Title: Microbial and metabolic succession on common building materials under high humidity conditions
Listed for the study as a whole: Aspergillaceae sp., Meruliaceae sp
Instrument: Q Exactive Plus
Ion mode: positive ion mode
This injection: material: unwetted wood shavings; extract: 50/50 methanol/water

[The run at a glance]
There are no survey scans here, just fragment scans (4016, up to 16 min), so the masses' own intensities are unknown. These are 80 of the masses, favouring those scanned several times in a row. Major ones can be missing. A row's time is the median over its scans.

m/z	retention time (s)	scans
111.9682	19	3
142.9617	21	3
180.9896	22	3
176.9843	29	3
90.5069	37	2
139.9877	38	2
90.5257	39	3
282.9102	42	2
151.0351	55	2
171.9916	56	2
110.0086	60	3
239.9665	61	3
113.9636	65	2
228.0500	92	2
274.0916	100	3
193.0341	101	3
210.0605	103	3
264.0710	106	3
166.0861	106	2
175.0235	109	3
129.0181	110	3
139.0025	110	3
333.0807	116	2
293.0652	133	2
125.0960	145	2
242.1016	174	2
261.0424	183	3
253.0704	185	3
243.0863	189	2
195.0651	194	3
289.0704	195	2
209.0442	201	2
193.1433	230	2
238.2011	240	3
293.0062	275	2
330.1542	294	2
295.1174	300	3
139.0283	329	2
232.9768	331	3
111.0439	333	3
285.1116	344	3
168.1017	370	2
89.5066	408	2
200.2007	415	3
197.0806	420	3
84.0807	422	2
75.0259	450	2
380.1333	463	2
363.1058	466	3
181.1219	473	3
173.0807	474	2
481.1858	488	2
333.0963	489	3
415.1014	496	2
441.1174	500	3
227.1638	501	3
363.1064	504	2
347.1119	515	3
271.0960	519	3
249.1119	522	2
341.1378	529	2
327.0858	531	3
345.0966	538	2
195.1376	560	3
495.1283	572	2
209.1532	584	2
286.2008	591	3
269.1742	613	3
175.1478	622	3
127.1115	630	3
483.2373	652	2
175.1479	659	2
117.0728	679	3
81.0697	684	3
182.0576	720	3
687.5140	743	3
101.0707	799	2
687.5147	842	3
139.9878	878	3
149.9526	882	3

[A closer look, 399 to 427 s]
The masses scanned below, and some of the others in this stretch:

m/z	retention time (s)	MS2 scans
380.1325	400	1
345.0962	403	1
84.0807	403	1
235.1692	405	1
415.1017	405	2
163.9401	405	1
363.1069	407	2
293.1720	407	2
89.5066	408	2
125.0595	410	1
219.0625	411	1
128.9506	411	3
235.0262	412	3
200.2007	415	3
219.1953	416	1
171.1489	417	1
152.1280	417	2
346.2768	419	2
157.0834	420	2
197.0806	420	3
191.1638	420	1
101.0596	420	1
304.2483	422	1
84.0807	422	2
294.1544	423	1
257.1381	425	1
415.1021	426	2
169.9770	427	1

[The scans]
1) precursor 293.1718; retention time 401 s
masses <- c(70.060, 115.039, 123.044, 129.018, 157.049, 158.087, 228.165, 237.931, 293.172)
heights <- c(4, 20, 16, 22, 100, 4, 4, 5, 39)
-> Small ions: 157.049 C7H9O4+, 115.039 C5H7O3+. Candidate ion formulas, none certain: C15H26NaO4+ 0.13. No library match.

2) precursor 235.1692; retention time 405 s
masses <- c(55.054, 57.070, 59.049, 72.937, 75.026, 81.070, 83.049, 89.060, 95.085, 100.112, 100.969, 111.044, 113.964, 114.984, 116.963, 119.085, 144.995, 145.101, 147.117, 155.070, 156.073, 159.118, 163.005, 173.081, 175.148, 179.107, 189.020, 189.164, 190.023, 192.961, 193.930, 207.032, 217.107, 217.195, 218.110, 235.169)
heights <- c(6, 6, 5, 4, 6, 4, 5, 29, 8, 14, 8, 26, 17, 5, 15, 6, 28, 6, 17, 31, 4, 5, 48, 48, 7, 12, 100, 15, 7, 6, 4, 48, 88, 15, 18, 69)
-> Mass differences fit CH2O2 to 189.164, C4H8 to 179.107. Best ion formula, uncertain: C15H23O2+. Some main peaks are unassigned, so the spectrum may be mixed.

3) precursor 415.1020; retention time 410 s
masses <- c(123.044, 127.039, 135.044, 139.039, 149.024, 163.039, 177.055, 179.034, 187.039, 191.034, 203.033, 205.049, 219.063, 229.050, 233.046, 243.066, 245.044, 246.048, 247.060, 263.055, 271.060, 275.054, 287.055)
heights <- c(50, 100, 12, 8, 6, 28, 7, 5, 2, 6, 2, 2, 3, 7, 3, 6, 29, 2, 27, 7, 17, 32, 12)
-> C21H19O9+; most likely C21H18O9 as [M+H]+. No structure assigned. Estimated probability 0.99. Likely class: Flavonoids.
Structure candidates for C21H18O9 [M+H]+, most likely first: Prodelphinidin B6, Oc1cc(O)c(C2c3c(O)cc(O)cc3OC(c3ccc(O)c(O)c3)C2O)c(O)c1, p=0.47; Oc1cc(O)cc(OC2c3c(O)cc(O)cc3OC(c3ccc(O)c(O)c3)C2O)c1, p=0.11; Oc1cc(O)c(C2c3ccc(O)c(O)c3OC(c3ccc(O)c(O)c3)C2O)c(O)c1, p=0.05; O=C1CC(=O)C2C(=O)C1C(c1ccc(O)c(O)c1)C(O)C2c1c(O)cc(O)cc1O, p=0.04; none of these, p=0.33

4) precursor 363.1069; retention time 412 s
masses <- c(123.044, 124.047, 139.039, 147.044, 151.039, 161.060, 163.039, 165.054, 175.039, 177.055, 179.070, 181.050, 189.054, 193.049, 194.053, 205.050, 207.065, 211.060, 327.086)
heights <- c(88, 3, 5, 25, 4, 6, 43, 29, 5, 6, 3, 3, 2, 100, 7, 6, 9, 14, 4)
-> Ion formula C18H19O8+; adduct and structure open. Estimated probability 1.00.

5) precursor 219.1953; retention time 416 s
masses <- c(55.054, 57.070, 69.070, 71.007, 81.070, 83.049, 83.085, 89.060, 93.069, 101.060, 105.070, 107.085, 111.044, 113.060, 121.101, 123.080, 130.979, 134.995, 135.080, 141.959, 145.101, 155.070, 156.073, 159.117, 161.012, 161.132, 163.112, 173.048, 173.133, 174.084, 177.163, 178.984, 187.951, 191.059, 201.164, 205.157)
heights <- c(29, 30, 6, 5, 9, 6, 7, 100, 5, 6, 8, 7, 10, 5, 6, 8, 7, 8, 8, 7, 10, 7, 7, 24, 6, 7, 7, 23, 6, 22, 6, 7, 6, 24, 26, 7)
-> C12H27O3+; most likely C12H26O3 as [M+H]+. No structure assigned. Estimated probability 0.82.
Structure candidates for C12H26O3 [M+H]+, most likely first: 8,8-Dimethoxy-2,6-dimethyl-2-octanol, COC(CC(C)CCCC(C)(C)O)OC, p=0.32; 1-[2-(2-butoxyethoxy)ethoxy]butane, CCCCOCCOCCOCCCC, p=0.06; none of these, p=0.62

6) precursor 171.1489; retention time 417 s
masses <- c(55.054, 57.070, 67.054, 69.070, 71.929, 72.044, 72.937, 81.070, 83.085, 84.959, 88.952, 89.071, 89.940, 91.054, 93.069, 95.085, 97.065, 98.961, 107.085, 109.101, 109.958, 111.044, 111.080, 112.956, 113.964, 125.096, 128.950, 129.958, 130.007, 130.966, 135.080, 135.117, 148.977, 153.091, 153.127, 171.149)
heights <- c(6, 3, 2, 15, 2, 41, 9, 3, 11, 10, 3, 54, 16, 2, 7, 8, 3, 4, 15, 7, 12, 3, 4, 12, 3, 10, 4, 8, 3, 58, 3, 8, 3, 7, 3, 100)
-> Ion formula C9H19N2O+; adduct and structure open. Estimated probability 0.96.

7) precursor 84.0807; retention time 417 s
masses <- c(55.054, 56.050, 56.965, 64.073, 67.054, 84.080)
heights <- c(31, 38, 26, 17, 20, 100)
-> Mass differences fit NH3 to 67.054, C2H4 to 56.050. C5H10N+; most likely C5H9N as [M+H]+. No structure assigned. Estimated probability 0.73.
Structure candidates for C5H9N [M+H]+, most likely first: 2-methyl-1-azabicyclo[1.1.1]pentane, CC1C2CN1C2, p=0.28; 1,2,3,6-Tetrahydropyridine, C1=CCNCC1, p=0.18; 5-methyl-1-azaspiro[2.2]pentane, CC1CC12CN2, p=0.15; none of these, p=0.39

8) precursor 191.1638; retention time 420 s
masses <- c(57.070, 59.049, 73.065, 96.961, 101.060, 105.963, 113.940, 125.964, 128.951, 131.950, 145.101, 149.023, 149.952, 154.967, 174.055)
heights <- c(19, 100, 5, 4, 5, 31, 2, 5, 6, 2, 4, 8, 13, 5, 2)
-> C10H23O3+; most likely C10H22O3 as [M+H]+. No structure assigned. Estimated probability 0.81. Likely class: Organooxygen compounds.
Structure candidates for C10H22O3 [M+H]+, most likely first: 1-(1-butoxypropan-2-yloxy)propan-2-ol, CCCCOCC(C)OCC(C)O, p=0.18; 2-(2-butoxypropoxy)propan-1-ol, CCCCOC(C)COC(C)CO, p=0.05; none of these, p=0.77

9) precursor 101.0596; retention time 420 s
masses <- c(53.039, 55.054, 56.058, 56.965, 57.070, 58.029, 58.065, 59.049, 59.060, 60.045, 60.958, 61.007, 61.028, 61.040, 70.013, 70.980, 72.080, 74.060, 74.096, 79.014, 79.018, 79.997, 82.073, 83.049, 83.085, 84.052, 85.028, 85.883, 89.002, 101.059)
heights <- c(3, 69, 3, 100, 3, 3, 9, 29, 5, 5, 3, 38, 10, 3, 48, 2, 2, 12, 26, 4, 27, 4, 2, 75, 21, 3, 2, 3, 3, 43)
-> Mass differences fit H2O to 83.049, C2H2O to 59.049, CH2O2 to 55.054. C5H9O2+; most likely C5H8O2 as [M+H]+. No structure assigned.

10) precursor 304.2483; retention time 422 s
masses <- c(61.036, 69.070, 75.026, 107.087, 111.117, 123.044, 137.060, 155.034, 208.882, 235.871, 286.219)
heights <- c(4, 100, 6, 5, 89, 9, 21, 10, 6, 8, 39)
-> [M+NH4]+ of C16H30O4, probably 2,2,4-Trimethyl-1,3-pentadienol diisobutyrate, CC(C)C(=O)OCC(C)(C)C(OC(=O)C(C)C)C(C)C. Estimated probability 0.85.
Structure candidates for C16H30O4 [M+NH4]+, most likely first: 2,2,4-Trimethyl-1,3-pentadienol diisobutyrate, CC(C)C(=O)OCC(C)(C)C(OC(=O)C(C)C)C(C)C, p=0.85; none of these, p=0.15

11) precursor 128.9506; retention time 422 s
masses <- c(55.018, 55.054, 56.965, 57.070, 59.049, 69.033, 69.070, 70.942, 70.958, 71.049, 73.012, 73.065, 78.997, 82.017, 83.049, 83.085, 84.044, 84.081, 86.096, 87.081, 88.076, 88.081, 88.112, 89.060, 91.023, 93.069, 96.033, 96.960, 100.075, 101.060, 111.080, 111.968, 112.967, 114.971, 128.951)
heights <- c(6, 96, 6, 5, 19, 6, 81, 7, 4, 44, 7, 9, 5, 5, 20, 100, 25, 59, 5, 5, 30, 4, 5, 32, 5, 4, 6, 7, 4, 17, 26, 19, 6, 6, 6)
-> No confident formula. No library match.

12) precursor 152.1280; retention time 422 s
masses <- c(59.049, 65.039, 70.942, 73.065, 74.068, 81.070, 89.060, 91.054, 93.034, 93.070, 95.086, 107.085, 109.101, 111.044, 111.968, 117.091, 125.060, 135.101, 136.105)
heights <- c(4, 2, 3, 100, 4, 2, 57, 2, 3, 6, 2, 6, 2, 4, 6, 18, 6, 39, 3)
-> Mass differences fit NH3 to 135.101, H2O + NH3 to 117.091. [M+NH4]+ of C6H14O3; best candidate, uncertain: 2-(2-Ethoxyethoxy)ethanol, CCOCCOCCO. Estimated probability 0.54. Likely class: Organooxygen compounds.
Structure candidates for C6H14O3 [M+NH4]+, most likely first: 2-(2-Ethoxyethoxy)ethanol, CCOCCOCCO, p=0.54; none of these, p=0.46

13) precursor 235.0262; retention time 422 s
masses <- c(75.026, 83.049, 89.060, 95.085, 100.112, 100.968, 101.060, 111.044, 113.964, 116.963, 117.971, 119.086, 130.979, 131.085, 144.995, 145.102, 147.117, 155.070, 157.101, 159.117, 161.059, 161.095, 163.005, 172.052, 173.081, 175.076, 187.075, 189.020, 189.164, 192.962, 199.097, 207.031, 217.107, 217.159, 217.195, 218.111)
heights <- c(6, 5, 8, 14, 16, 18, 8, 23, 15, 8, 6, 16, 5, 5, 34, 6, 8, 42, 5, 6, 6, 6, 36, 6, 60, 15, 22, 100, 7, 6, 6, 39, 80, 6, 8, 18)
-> Mass differences fit CO to 207.031, CH2O2 to 189.020, SO3 to 155.070. Small ions: 155.070 C8H11O3+, 111.044 C6H7O2+, 101.060 C5H9O2+, 95.085 C7H11+, 89.060 C4H9O2+. No confident formula. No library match.

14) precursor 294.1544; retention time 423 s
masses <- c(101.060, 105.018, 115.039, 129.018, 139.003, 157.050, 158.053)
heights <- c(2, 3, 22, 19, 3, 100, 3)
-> [M+NH4]+ of C12H20O7, probably Triethyl citrate, CCOC(=O)CC(O)(CC(=O)OCC)C(=O)OCC. Estimated probability 0.87. Likely class: Carboxylic acids and derivatives.
Structure candidates for C12H20O7 [M+NH4]+, most likely first: Triethyl citrate, CCOC(=O)CC(O)(CC(=O)OCC)C(=O)OCC, p=0.87; none of these, p=0.13

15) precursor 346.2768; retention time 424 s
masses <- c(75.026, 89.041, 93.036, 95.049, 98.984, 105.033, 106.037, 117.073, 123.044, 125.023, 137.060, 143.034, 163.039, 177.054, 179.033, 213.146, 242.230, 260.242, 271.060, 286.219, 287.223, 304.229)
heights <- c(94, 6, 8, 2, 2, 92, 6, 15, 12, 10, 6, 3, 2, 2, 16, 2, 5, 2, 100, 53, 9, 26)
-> Mass differences fit C3H6 to 304.229. Best ion formula, uncertain: C19H40NO2S+.

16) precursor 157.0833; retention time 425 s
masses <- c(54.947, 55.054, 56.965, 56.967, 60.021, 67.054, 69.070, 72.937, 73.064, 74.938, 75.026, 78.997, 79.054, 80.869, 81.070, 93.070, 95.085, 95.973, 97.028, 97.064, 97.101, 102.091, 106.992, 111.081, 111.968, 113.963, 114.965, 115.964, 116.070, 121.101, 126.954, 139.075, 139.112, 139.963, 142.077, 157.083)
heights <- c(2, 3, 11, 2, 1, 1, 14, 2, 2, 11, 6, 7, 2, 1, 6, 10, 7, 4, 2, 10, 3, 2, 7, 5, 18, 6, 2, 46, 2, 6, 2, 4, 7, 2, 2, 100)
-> Ion formula C6H14NaO3+; adduct and structure open. This ion alone may not settle the call.

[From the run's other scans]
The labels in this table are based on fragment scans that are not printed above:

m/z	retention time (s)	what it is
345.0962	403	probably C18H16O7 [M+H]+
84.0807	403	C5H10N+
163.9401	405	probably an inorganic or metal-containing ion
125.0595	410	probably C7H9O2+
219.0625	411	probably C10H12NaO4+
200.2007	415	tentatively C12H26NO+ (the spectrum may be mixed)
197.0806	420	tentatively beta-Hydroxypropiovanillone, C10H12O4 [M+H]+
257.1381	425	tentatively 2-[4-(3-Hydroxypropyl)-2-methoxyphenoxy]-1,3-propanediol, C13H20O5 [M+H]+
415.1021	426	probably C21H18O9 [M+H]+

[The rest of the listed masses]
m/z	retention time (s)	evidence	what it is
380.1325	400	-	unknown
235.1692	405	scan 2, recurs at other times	tentatively C15H23O2+ (the spectrum may be mixed) (perhaps background, or a peak's tail)
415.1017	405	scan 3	probably C21H18O9 [M+H]+
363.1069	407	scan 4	C18H19O8+
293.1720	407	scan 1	unknown
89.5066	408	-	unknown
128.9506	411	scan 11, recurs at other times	unknown (perhaps background, or a peak's tail)
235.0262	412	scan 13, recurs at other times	unknown (perhaps background, or a peak's tail)
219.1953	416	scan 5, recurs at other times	probably C12H26O3 [M+H]+ (perhaps background, or a peak's tail)
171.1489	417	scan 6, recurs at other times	C9H19N2O+ (perhaps background, or a peak's tail)
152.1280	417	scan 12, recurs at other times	tentatively 2-(2-Ethoxyethoxy)ethanol, C6H14O3 [M+NH4]+, usually a lab contaminant (perhaps background, or a peak's tail)
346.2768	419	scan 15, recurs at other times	tentatively C19H40NO2S+ (perhaps background, or a peak's tail)
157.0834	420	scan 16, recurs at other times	probably C6H14NaO3+ (perhaps background, or a peak's tail)
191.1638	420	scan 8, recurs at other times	probably C10H22O3 [M+H]+ (perhaps background, or a peak's tail)
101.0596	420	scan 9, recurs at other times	probably C5H8O2 [M+H]+ (perhaps background, or a peak's tail)
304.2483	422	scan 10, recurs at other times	likely 2,2,4-Trimethyl-1,3-pentadienol diisobutyrate, C16H30O4 [M+NH4]+, usually a lab contaminant (perhaps background, or a peak's tail)
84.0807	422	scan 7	probably C5H9N [M+H]+
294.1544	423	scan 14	likely Triethyl citrate, C12H20O7 [M+NH4]+, usually a lab contaminant
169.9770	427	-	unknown